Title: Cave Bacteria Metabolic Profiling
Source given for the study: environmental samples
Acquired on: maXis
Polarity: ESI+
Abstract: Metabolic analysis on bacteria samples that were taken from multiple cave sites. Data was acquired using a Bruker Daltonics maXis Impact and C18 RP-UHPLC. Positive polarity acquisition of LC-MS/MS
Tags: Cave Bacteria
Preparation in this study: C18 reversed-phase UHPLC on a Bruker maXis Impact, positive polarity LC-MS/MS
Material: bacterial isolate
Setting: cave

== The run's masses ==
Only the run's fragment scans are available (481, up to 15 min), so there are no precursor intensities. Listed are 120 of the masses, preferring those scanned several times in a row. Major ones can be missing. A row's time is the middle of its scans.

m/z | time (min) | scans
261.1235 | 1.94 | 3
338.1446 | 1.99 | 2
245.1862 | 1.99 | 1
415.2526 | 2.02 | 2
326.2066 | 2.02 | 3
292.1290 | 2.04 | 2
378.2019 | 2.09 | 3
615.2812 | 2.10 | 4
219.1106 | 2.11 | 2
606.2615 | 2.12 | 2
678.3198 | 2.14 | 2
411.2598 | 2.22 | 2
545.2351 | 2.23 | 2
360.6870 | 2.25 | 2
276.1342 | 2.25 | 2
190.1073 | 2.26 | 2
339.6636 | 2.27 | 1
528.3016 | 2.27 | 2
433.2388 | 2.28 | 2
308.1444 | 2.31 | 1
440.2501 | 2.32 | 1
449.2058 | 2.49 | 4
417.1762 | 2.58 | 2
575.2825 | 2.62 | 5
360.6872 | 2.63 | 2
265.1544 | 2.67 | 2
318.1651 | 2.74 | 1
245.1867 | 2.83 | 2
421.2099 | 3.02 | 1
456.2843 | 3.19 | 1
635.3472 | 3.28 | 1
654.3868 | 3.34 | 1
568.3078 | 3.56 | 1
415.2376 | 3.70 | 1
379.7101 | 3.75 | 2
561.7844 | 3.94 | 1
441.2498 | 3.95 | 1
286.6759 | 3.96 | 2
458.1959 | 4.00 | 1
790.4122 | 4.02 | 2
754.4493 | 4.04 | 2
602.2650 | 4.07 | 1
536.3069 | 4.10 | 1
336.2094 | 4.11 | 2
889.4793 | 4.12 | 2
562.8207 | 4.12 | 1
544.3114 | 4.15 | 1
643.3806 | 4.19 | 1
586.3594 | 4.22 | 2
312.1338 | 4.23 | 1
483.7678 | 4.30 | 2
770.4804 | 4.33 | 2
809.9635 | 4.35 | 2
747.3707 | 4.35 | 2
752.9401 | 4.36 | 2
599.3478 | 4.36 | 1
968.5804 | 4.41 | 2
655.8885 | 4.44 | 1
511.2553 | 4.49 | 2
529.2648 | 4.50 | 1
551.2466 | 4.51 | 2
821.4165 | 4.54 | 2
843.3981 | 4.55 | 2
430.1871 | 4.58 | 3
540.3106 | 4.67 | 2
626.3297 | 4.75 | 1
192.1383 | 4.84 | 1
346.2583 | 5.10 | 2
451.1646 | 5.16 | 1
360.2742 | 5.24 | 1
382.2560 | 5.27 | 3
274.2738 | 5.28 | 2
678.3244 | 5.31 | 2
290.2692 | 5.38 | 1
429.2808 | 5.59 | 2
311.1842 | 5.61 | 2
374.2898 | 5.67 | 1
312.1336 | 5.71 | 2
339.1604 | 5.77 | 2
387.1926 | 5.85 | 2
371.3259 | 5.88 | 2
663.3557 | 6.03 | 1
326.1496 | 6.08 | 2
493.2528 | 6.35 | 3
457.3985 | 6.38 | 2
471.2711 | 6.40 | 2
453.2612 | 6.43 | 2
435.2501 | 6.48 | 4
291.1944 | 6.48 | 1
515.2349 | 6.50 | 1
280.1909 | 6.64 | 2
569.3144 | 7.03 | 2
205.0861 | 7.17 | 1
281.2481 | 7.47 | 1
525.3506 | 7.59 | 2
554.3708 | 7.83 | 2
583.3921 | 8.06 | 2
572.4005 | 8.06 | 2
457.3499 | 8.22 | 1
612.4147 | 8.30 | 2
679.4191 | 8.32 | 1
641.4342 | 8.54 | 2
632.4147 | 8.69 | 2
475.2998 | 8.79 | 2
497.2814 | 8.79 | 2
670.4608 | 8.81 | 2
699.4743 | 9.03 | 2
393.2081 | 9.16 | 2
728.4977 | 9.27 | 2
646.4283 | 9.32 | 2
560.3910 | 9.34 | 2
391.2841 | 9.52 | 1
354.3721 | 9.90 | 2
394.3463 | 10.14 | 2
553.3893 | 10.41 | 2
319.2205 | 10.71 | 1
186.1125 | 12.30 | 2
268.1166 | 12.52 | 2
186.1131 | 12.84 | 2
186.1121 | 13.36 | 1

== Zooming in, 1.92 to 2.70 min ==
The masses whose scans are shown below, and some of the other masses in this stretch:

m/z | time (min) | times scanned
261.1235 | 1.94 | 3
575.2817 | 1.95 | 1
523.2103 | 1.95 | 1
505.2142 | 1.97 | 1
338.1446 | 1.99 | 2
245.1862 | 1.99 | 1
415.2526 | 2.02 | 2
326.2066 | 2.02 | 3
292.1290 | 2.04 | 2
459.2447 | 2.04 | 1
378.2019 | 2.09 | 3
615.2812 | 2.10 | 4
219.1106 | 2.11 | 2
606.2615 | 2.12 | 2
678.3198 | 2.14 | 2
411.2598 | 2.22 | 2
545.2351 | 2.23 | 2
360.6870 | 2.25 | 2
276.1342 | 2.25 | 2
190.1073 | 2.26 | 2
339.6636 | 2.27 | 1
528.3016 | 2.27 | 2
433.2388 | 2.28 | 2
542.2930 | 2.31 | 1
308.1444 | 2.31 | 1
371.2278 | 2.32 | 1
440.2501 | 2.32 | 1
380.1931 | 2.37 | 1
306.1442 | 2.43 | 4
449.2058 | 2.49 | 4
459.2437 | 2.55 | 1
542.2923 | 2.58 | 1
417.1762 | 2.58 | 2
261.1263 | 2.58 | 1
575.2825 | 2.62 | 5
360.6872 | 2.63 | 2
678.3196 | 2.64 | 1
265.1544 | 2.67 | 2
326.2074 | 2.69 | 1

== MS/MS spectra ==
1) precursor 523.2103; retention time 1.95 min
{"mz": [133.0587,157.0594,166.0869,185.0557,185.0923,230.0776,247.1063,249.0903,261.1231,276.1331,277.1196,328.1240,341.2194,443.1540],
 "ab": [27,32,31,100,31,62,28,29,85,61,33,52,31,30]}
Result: Likely formula C22H30N6O9 ([M+H]+, ion C22H31N6O9+). Estimated probability 0.88. Likely class: Polypeptides.
Possible structures for C22H30N6O9 [M+H]+ (probability): NC(=O)CCC(NC(=O)C(CC(=O)O)NC(=O)C(N)CC(N)=O)C(=O)NC(Cc1ccccc1)C(=O)O (in silico) 0.20 | other 0.80
Peak assignments: 166.0869 C9H12NO2+ | 185.0923 C8H13N2O3+ | 230.0776 C8H12N3O5+ | 261.1231 C14H17N2O3+ | 328.1240 C12H18N5O6+

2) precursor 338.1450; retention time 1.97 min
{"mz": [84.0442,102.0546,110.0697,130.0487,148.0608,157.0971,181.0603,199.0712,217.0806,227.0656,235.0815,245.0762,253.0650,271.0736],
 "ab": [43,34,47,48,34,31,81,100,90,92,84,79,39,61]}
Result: By mass alone: 102.0546 C4H8NO2+. No formula scored well. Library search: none.

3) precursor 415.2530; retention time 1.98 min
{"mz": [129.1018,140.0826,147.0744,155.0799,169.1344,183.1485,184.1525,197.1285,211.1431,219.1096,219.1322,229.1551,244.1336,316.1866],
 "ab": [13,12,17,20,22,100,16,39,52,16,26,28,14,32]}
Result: Likely formula C19H34N4O6 ([M+H]+, ion C19H35N4O6+). Estimated probability 0.87. Likely class: Polypeptides.
Peak assignments: 129.1018 C6H13N2O+ | 140.0826 C6H10N3O+ | 155.0799 C7H11N2O2+ | 169.1344 C9H17N2O+ | 183.1485 C10H19N2O+ | 197.1285 C10H17N2O2+ | 211.1431 C11H19N2O2+ | 219.1096 C7H15N4O4+ | 219.1322 C9H19N2O4+ | 229.1551 C11H21N2O3+ | 316.1866 C14H26N3O5+ loss of C5H9NO

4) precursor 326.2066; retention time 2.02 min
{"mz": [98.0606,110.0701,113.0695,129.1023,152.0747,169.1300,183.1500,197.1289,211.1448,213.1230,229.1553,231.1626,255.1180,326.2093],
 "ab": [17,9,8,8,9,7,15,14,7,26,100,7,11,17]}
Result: Tentative composition C16H28N3O4+. Estimated probability 0.81.
Possible structures for C16H27N3O4 [M+H]+ (probability): Ile-Pro-Pro, CCC(C)C(N)C(=O)N1CCCC1C(=O)N1CCCC1C(=O)O 0.14 | Pro-Pro-Ile, CCC(C)C(NC(=O)C1CCCN1C(=O)C1CCCN1)C(=O)O 0.11 | CC(C)C(NC(=O)C1CCN(C(=O)C2CCCN2)CC1)C(=O)O 0.05 | Leu-Pro-Pro, CC(C)CC(N)C(=O)N1CCCC1C(=O)N1CCCC1C(=O)O 0.03 | other 0.67
Peak assignments: 98.0606 C5H8NO+ | 110.0701 C5H8N3+ | 113.0695 C5H9N2O+ | 129.1023 C6H13N2O+ | 183.1500 C10H19N2O+ | 197.1289 C10H17N2O2+ | 211.1448 C11H19N2O2+ | 213.1230 C10H17N2O3+ | 229.1553 C11H21N2O3+ loss of C5H7NO | 326.2093 C16H28N3O4+ (precursor)

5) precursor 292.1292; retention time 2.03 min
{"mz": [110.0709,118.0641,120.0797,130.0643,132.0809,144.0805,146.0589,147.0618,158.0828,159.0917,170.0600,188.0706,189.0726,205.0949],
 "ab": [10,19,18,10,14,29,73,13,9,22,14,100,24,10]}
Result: Tentatively NC(CO)C(=O)NC(Cc1c[nH]c2ccccc12)C(=O)O or a related isomer (C14H17N3O4, [M+H]+). Estimated probability 0.65. Likely class: Carboxylic acids and derivatives.
Peak assignments: 110.0709 C5H8N3+ | 118.0641 C8H8N+ | 120.0797 C8H10N+ | 130.0643 C9H8N+ | 132.0809 C9H10N+ | 144.0805 C10H10N+ | 146.0589 C9H8NO+ | 158.0828 C7H12NO3+ | 159.0917 C10H11N2+ | 170.0600 C11H8NO+ | 188.0706 C11H10NO2+ | 205.0949 C11H13N2O2+ loss of C3H5NO2

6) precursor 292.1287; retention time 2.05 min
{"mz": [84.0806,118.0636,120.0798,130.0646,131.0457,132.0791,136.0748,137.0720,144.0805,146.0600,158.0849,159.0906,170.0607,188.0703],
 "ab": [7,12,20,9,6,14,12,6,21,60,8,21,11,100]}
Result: Tentatively NC(CO)C(=O)NC(Cc1c[nH]c2ccccc12)C(=O)O or a related isomer (C14H17N3O4, [M+H]+). Estimated probability 0.64. Likely class: Carboxylic acids and derivatives.
Peak assignments: 84.0806 C5H10N+ | 118.0636 C8H8N+ | 120.0798 C8H10N+ | 130.0646 C9H8N+ | 131.0457 C4H7N2O3+ | 132.0791 C9H10N+ | 136.0748 C8H10NO+ | 137.0720 C7H9N2O+ | 144.0805 C10H10N+ | 146.0600 C9H8NO+ | 159.0906 C10H11N2+ | 170.0607 C11H8NO+ | 188.0703 C11H10NO2+

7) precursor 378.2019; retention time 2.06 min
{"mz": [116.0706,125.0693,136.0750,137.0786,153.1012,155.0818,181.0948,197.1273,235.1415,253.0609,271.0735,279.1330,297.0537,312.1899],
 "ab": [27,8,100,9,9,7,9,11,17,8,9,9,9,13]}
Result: Likely formula C19H27N3O5 ([M+H]+, ion C19H28N3O5+). A better scan would help confirm this. Estimated probability 0.74.
Possible structures for C19H27N3O5 [M+H]+ (probability): Tyr-Val-Pro, CC(C)C(NC(=O)C(N)Cc1ccc(O)cc1)C(=O)N1CCCC1C(=O)O 0.15 | Val-Tyr-Pro, CC(C)C(N)C(=O)NC(Cc1ccc(O)cc1)C(=O)N1CCCC1C(=O)O 0.13 | other 0.72
Peak assignments: 116.0706 C5H10NO2+ | 125.0693 C6H9N2O+ | 136.0750 C8H10NO+ | 153.1012 C8H13N2O+ | 155.0818 C7H11N2O2+ | 197.1273 C10H17N2O2+ | 279.1330 C14H19N2O4+ loss of C5H9NO | 312.1899 C15H26N3O4+ loss of C4H2O

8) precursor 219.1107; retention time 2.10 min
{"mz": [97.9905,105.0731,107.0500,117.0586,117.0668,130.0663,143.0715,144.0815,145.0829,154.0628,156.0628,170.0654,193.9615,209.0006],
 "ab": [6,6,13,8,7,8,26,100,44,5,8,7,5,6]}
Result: Likely formula C12H14N2O2 ([M+H]+, ion C12H15N2O2+). A better scan would help confirm this. Estimated probability 0.78.
Peak assignments: 107.0500 C7H7O+ | 117.0668 C4H9N2O2+ | 130.0663 C9H8N+ loss of C3H7NO2 | 144.0815 C10H10N+ loss of C2H5NO2

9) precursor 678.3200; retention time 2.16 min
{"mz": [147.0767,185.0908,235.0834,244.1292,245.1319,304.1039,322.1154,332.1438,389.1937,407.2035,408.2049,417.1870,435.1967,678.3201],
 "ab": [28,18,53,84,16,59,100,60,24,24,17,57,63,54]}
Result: Tentative composition C29H44N9O10+. Estimated probability 0.51.
Peak assignments: 147.0767 C5H11N2O3+ | 678.3201 C29H44N9O10+ (precursor)

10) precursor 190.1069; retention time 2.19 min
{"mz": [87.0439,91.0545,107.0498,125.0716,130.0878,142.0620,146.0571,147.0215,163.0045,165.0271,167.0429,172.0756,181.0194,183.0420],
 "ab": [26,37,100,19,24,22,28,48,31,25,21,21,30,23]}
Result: Tentative composition C8H16NO4+. Much of the strong signal is not assigned to this ion.

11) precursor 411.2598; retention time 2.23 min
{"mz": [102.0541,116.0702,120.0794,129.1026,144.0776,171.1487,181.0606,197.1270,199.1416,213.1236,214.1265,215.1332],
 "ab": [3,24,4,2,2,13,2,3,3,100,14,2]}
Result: [M+H]+ of C20H34N4O5; probably CC(C)C(N)C(=O)NC(C(=O)N1CCCC1C(=O)N1CCCC1C(=O)O)C(C)C or a near isomer. Estimated probability 0.76. Likely class: Polypeptides.
Peak assignments: 116.0702 C5H10NO2+ | 171.1487 C9H19N2O+ | 213.1236 C10H17N2O3+

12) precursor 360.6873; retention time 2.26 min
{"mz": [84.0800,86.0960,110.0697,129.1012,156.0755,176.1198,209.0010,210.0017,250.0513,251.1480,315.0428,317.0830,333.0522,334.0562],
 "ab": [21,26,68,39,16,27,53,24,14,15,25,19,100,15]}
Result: By mass alone: 86.0960 C5H12N+, 84.0800 C5H10N+. No formula scored well. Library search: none.

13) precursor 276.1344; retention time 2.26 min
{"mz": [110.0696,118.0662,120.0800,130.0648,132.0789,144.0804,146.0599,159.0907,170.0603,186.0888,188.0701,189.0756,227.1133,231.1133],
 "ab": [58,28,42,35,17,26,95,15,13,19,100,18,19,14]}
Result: Tentative composition C14H18N3O3+. A better scan would help confirm this. Estimated probability 0.72.
Possible structures for C14H17N3O3 [M+H]+ (probability): Alanyl-tryptophan, CC(N)C(=O)NC(Cc1c[nH]c2ccccc12)C(=O)O 0.24 | other 0.76
Peak assignments: 110.0696 C5H8N3+ | 118.0662 C8H8N+ | 120.0800 C8H10N+ | 130.0648 C9H8N+ | 144.0804 C10H10N+ | 146.0599 C9H8NO+ | 159.0907 C10H11N2+ | 170.0603 C11H8NO+ | 186.0888 C7H12N3O3+ loss of C7H6 | 188.0701 C11H10NO2+ loss of C3H8N2O | 231.1133 C13H15N2O2+ loss of CH3NO

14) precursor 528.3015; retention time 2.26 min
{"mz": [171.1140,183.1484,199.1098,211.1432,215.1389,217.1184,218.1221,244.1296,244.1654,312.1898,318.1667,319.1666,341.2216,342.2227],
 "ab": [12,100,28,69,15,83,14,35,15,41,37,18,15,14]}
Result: Likely formula C24H41N5O8 ([M+H]+, ion C24H42N5O8+). Estimated probability 0.89. Likely class: Polypeptides.
Peak assignments: 171.1140 C8H15N2O2+ | 183.1484 C10H19N2O+ | 211.1432 C11H19N2O2+ | 215.1389 C10H19N2O3+ | 217.1184 C9H17N2O4+ | 244.1296 C10H18N3O4+ | 244.1654 C11H22N3O3+ | 342.2227 C13H32N3O7+

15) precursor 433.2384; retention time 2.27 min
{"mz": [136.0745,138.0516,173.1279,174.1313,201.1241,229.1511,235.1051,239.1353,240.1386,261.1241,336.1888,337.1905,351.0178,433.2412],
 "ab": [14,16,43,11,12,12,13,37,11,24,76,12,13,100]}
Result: Appears at about the same time as scan 11, and together they fit one molecule, C20H34N4O5, as [M+H]+ there and [M+Na]+ here. That would make the ion C20H34N4NaO5+.
Possible structures for C20H34N4O5 [M+Na]+ (probability): CC(C)C(N)C(=O)NC(C(=O)N1CCCC1C(=O)N1CCCC1C(=O)O)C(C)C 0.12 | other 0.88
Peak assignments: 173.1279 C8H17N2O2+ | 229.1511 C9H22N2NaO3+ | 433.2412 C20H34N4NaO5+ (precursor)

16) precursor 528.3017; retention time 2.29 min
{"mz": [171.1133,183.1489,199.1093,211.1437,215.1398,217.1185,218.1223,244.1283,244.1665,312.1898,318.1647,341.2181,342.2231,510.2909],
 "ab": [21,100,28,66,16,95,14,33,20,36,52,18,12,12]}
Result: Likely formula C24H41N5O8 ([M+H]+, ion C24H42N5O8+). Estimated probability 0.90. Likely class: Polypeptides.
Peak assignments: 171.1133 C8H15N2O2+ | 183.1489 C10H19N2O+ | 199.1093 C9H15N2O3+ | 211.1437 C11H19N2O2+ | 215.1398 C10H19N2O3+ | 217.1185 C9H17N2O4+ | 244.1283 C10H18N3O4+ | 244.1665 C11H22N3O3+ | 342.2231 C13H32N3O7+ | 510.2909 C24H40N5O7+ loss of H2O

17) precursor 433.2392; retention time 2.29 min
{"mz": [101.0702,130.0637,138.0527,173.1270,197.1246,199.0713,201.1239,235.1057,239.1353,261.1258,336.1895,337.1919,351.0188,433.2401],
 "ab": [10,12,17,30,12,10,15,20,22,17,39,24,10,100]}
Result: Appears at about the same time as scan 11, and the two masses fit one molecule, C20H34N4O5, as [M+H]+ there and [M+Na]+ here. The ion is then C20H34N4NaO5+.
Possible structures for C20H34N4O5 [M+Na]+ (probability): CC(C)C(N)C(=O)NC(C(=O)N1CCCC1C(=O)N1CCCC1C(=O)O)C(C)C 0.34 | other 0.66
Peak assignments: 101.0702 C4H9N2O+ | 173.1270 C8H17N2O2+ | 433.2401 C20H34N4NaO5+ (precursor)

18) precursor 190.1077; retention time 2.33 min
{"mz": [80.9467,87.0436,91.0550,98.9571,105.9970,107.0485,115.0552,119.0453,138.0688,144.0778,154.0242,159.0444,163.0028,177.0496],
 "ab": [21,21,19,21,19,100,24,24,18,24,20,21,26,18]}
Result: Tentative composition C8H16NO4+. The call may need more than this one scan. Much of the strong signal is not assigned to this ion.

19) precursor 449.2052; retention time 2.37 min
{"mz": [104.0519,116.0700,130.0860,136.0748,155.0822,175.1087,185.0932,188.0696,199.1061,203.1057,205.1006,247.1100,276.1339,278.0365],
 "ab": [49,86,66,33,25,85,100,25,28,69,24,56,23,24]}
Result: Likely formula C18H32N4O7S ([M+H]+, ion C18H33N4O7S+). Estimated probability 0.74.
Possible structures for C18H32N4O7S [M+H]+ (probability): CSCCC(NC(=O)C(NC(=O)C(N)C(C)O)C(C)O)C(=O)N1CCCC1C(=O)O 0.45 | other 0.55
Peak assignments: 104.0519 C4H10NS+ | 116.0700 C5H10NO2+ | 130.0860 C6H12NO2+ | 136.0748 C8H10NO+ | 155.0822 C7H11N2O2+ | 175.1087 C7H15N2O3+ | 185.0932 C8H13N2O3+ | 188.0696 C11H10NO2+ | 203.1057 C13H15O2+ | 247.1100 C10H19N2O3S+

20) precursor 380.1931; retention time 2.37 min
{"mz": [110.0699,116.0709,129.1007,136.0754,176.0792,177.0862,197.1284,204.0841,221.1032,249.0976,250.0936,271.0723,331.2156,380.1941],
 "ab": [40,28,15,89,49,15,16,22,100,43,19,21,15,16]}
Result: Tentative composition C17H26N5O5+. Estimated probability 0.54.
Peak assignments: 110.0699 C5H8N3+ | 116.0709 C5H10NO2+ | 136.0754 C8H10NO+ | 177.0862 C6H13N2O4+ | 197.1284 C10H17N2O2+ | 221.1032 C10H13N4O2+ | 249.0976 C11H13N4O3+ | 250.0936 C10H12N5O3+ | 380.1941 C17H26N5O5+ (precursor)

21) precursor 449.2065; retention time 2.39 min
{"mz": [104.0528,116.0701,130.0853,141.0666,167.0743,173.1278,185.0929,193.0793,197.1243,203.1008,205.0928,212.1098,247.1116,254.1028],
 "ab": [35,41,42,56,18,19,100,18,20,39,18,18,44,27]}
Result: Tentatively CSCCC(NC(=O)C(NC(=O)C(N)C(C)O)C(C)O)C(=O)N1CCCC1C(=O)O or a related isomer (C18H32N4O7S, [M+H]+). Estimated probability 0.53. Likely class: Carboxylic acids and derivatives. A better scan would help confirm this.
Peak assignments: 104.0528 C4H10NS+ | 116.0701 C5H10NO2+ | 130.0853 C6H12NO2+ | 141.0666 C6H9N2O2+ | 167.0743 C6H15O3S+ | 173.1278 C8H17N2O2+ | 185.0929 C8H13N2O3+ | 193.0793 C10H13N2S+ | 197.1243 C5H17N4O4+ | 203.1008 C8H15N2O4+ | 205.0928 C6H13N4O4+ | 212.1098 C11H18NOS+ | 247.1116 C10H19N2O3S+

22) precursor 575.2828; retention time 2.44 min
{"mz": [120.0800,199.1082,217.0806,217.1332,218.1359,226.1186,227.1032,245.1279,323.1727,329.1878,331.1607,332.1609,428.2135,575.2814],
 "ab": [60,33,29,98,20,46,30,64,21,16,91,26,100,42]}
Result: [M+H]+ of C27H38N6O8; probably NC(=O)CCC(NC(=O)C1CCCN1C(=O)C1CCCN1C(=O)C(N)Cc1ccccc1)C(=O)NC(CO)C(=O)O or a near isomer. Estimated probability 0.73. Likely class: Polypeptides.
Peak assignments: 120.0800 C8H10N+ | 199.1082 C9H15N2O3+ | 217.1332 C13H17N2O+ | 226.1186 C10H16N3O3+ | 245.1279 C14H17N2O2+ | 575.2814 C27H39N6O8+ (precursor)

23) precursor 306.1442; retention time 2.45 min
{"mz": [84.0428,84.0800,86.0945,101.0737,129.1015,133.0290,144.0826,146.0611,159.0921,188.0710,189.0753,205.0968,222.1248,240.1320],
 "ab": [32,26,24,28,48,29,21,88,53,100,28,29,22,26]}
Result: Tentative composition C15H20N3O4+. Estimated probability 0.57. Likely class: Carboxylic acids and derivatives.
Possible structures for C15H19N3O4 [M+H]+ (probability): Thr-Trp, CC(O)C(N)C(=O)NC(Cc1c[nH]c2ccccc12)C(=O)O 0.13 | NCC(O)CC(=O)NC(Cc1c[nH]c2ccccc12)C(=O)O (in silico) 0.03 | other 0.84
Peak assignments: 84.0428 C4H6NO+ | 84.0800 C5H10N+ | 129.1015 C6H13N2O+ | 133.0290 C8H5O2+ | 144.0826 C10H10N+ | 146.0611 C9H8NO+ | 159.0921 C10H11N2+ | 188.0710 C11H10NO2+ | 205.0968 C11H13N2O2+ | 222.1248 C11H16N3O2+ loss of C4H4O2 | 240.1320 C11H18N3O3+ loss of C4H2O

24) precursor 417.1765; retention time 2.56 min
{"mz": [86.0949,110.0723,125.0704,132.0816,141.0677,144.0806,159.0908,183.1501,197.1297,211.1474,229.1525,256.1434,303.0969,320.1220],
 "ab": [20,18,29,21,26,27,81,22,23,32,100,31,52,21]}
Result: Composition C20H25N4O6+; not identified further. A better scan would help confirm this. Estimated probability 0.95.
Peak assignments: 86.0949 C5H12N+ | 110.0723 C5H8N3+ | 125.0704 C6H9N2O+ | 132.0816 C9H10N+ | 141.0677 C6H9N2O2+ | 144.0806 C10H10N+ | 159.0908 C10H11N2+ | 183.1501 C10H19N2O+ | 197.1297 C10H17N2O2+ | 211.1474 C16H19+ | 256.1434 C15H18N3O+ | 303.0969 C15H15N2O5+ | 320.1220 C15H18N3O5+ loss of C5H7NO

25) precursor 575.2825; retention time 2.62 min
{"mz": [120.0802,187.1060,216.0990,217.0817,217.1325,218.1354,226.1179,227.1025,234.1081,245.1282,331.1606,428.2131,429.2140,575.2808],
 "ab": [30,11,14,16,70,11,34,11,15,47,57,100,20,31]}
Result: [M+H]+ of C27H38N6O8; probably NC(=O)CCC(NC(=O)C1CCCN1C(=O)C1CCCN1C(=O)C(N)Cc1ccccc1)C(=O)NC(CO)C(=O)O or a near isomer. Estimated probability 0.76. Likely class: Polypeptides.
Peak assignments: 120.0802 C8H10N+ | 216.0990 C8H14N3O4+ | 217.1325 C13H17N2O+ | 226.1179 C10H16N3O3+ | 234.1081 C8H16N3O5+ | 245.1282 C14H17N2O2+ | 575.2808 C27H39N6O8+ (precursor)

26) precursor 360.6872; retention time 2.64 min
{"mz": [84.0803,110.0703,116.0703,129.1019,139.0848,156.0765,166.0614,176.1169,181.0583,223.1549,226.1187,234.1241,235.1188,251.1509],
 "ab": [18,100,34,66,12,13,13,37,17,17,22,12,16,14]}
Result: By mass alone: 116.0703 C5H10NO2+, 84.0803 C5H10N+. No formula scored well. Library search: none.

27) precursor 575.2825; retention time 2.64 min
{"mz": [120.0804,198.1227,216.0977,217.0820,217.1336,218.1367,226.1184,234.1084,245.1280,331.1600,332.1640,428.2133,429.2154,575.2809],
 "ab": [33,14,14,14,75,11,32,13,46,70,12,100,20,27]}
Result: [M+H]+ of C27H38N6O8; probably NC(=O)CCC(NC(=O)C1CCCN1C(=O)C1CCCN1C(=O)C(N)Cc1ccccc1)C(=O)NC(CO)C(=O)O or a near isomer. Estimated probability 0.76. Likely class: Polypeptides.
Peak assignments: 120.0804 C8H10N+ | 198.1227 C9H16N3O2+ | 216.0977 C8H14N3O4+ | 217.1336 C13H17N2O+ | 226.1184 C10H16N3O3+ | 234.1084 C8H16N3O5+ | 245.1280 C14H17N2O2+ | 575.2809 C27H39N6O8+ (precursor)

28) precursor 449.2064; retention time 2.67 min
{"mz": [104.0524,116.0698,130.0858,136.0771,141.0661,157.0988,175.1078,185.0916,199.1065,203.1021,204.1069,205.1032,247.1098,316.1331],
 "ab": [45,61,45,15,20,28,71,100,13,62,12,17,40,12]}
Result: Tentatively CSCCC(NC(=O)C(NC(=O)C(N)C(C)O)C(C)O)C(=O)N1CCCC1C(=O)O or a related isomer (C18H32N4O7S, [M+H]+). Estimated probability 0.57. Likely class: Carboxylic acids and derivatives.
Peak assignments: 104.0524 C4H10NS+ | 116.0698 C5H10NO2+ | 130.0858 C6H12NO2+ | 136.0771 C8H10NO+ | 141.0661 C6H9N2O2+ | 157.0988 C7H13N2O2+ | 175.1078 C7H15N2O3+ | 185.0916 C8H13N2O3+ | 199.1065 C9H15N2O3+ | 203.1021 C8H15N2O4+ | 247.1098 C10H19N2O3S+

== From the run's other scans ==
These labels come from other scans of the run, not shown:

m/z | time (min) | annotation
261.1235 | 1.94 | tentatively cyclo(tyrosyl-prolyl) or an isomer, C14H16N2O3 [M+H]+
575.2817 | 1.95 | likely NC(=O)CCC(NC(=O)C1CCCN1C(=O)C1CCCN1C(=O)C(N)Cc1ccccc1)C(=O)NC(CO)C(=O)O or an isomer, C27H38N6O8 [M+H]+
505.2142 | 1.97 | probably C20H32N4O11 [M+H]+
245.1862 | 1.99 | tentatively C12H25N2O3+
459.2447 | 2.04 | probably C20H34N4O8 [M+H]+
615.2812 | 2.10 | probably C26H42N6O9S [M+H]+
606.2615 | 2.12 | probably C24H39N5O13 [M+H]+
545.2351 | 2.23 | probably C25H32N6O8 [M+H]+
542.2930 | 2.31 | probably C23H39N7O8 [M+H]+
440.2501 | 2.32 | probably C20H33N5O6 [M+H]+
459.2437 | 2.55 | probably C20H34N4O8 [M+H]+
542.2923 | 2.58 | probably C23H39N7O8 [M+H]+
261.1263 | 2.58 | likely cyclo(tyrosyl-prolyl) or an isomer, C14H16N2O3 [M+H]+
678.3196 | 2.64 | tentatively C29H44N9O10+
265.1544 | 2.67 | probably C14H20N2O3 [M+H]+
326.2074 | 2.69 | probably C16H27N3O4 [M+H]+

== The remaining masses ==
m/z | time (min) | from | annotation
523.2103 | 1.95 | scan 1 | probably C22H30N6O9 [M+H]+
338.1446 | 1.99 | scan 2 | unlabelled
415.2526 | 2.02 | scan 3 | probably C19H34N4O6 [M+H]+
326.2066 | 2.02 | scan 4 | tentatively C16H28N3O4+
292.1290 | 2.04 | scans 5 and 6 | tentatively NC(CO)C(=O)NC(Cc1c[nH]c2ccccc12)C(=O)O or an isomer, C14H17N3O4 [M+H]+
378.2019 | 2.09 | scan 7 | probably C19H27N3O5 [M+H]+
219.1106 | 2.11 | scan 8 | probably C12H14N2O2 [M+H]+
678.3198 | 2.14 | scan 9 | tentatively C29H44N9O10+
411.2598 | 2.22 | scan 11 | likely CC(C)C(N)C(=O)NC(C(=O)N1CCCC1C(=O)N1CCCC1C(=O)O)C(C)C or an isomer, C20H34N4O5 [M+H]+
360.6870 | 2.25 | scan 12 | unlabelled
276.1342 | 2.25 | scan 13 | tentatively C14H18N3O3+
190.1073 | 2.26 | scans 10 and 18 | tentatively C8H16NO4+ (the spectrum may be mixed)
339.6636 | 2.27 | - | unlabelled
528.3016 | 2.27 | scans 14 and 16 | probably C24H41N5O8 [M+H]+
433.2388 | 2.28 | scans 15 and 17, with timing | probably [M+Na]+ of the molecule that gives 411.2598 (C20H34N4O5)
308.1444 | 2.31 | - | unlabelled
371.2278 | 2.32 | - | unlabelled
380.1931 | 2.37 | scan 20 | tentatively C17H26N5O5+
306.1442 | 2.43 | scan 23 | tentatively C15H20N3O4+
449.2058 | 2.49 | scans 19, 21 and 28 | tentatively CSCCC(NC(=O)C(NC(=O)C(N)C(C)O)C(C)O)C(=O)N1CCCC1C(=O)O or an isomer, C18H32N4O7S [M+H]+
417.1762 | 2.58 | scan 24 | probably C20H25N4O6+
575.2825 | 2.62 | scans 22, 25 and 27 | likely NC(=O)CCC(NC(=O)C1CCCN1C(=O)C1CCCN1C(=O)C(N)Cc1ccccc1)C(=O)NC(CO)C(=O)O or an isomer, C27H38N6O8 [M+H]+
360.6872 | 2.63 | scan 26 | unlabelled

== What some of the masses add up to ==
- At 2.22 min, 2 masses probably come from one molecule, likely CC(C)C(N)C(=O)NC(C(=O)N1CCCC1C(=O)N1CCCC1C(=O)O)C(C)C or an isomer (C20H34N4O5): 411.2598 [M+H]+ and 433.2388 [M+Na]+.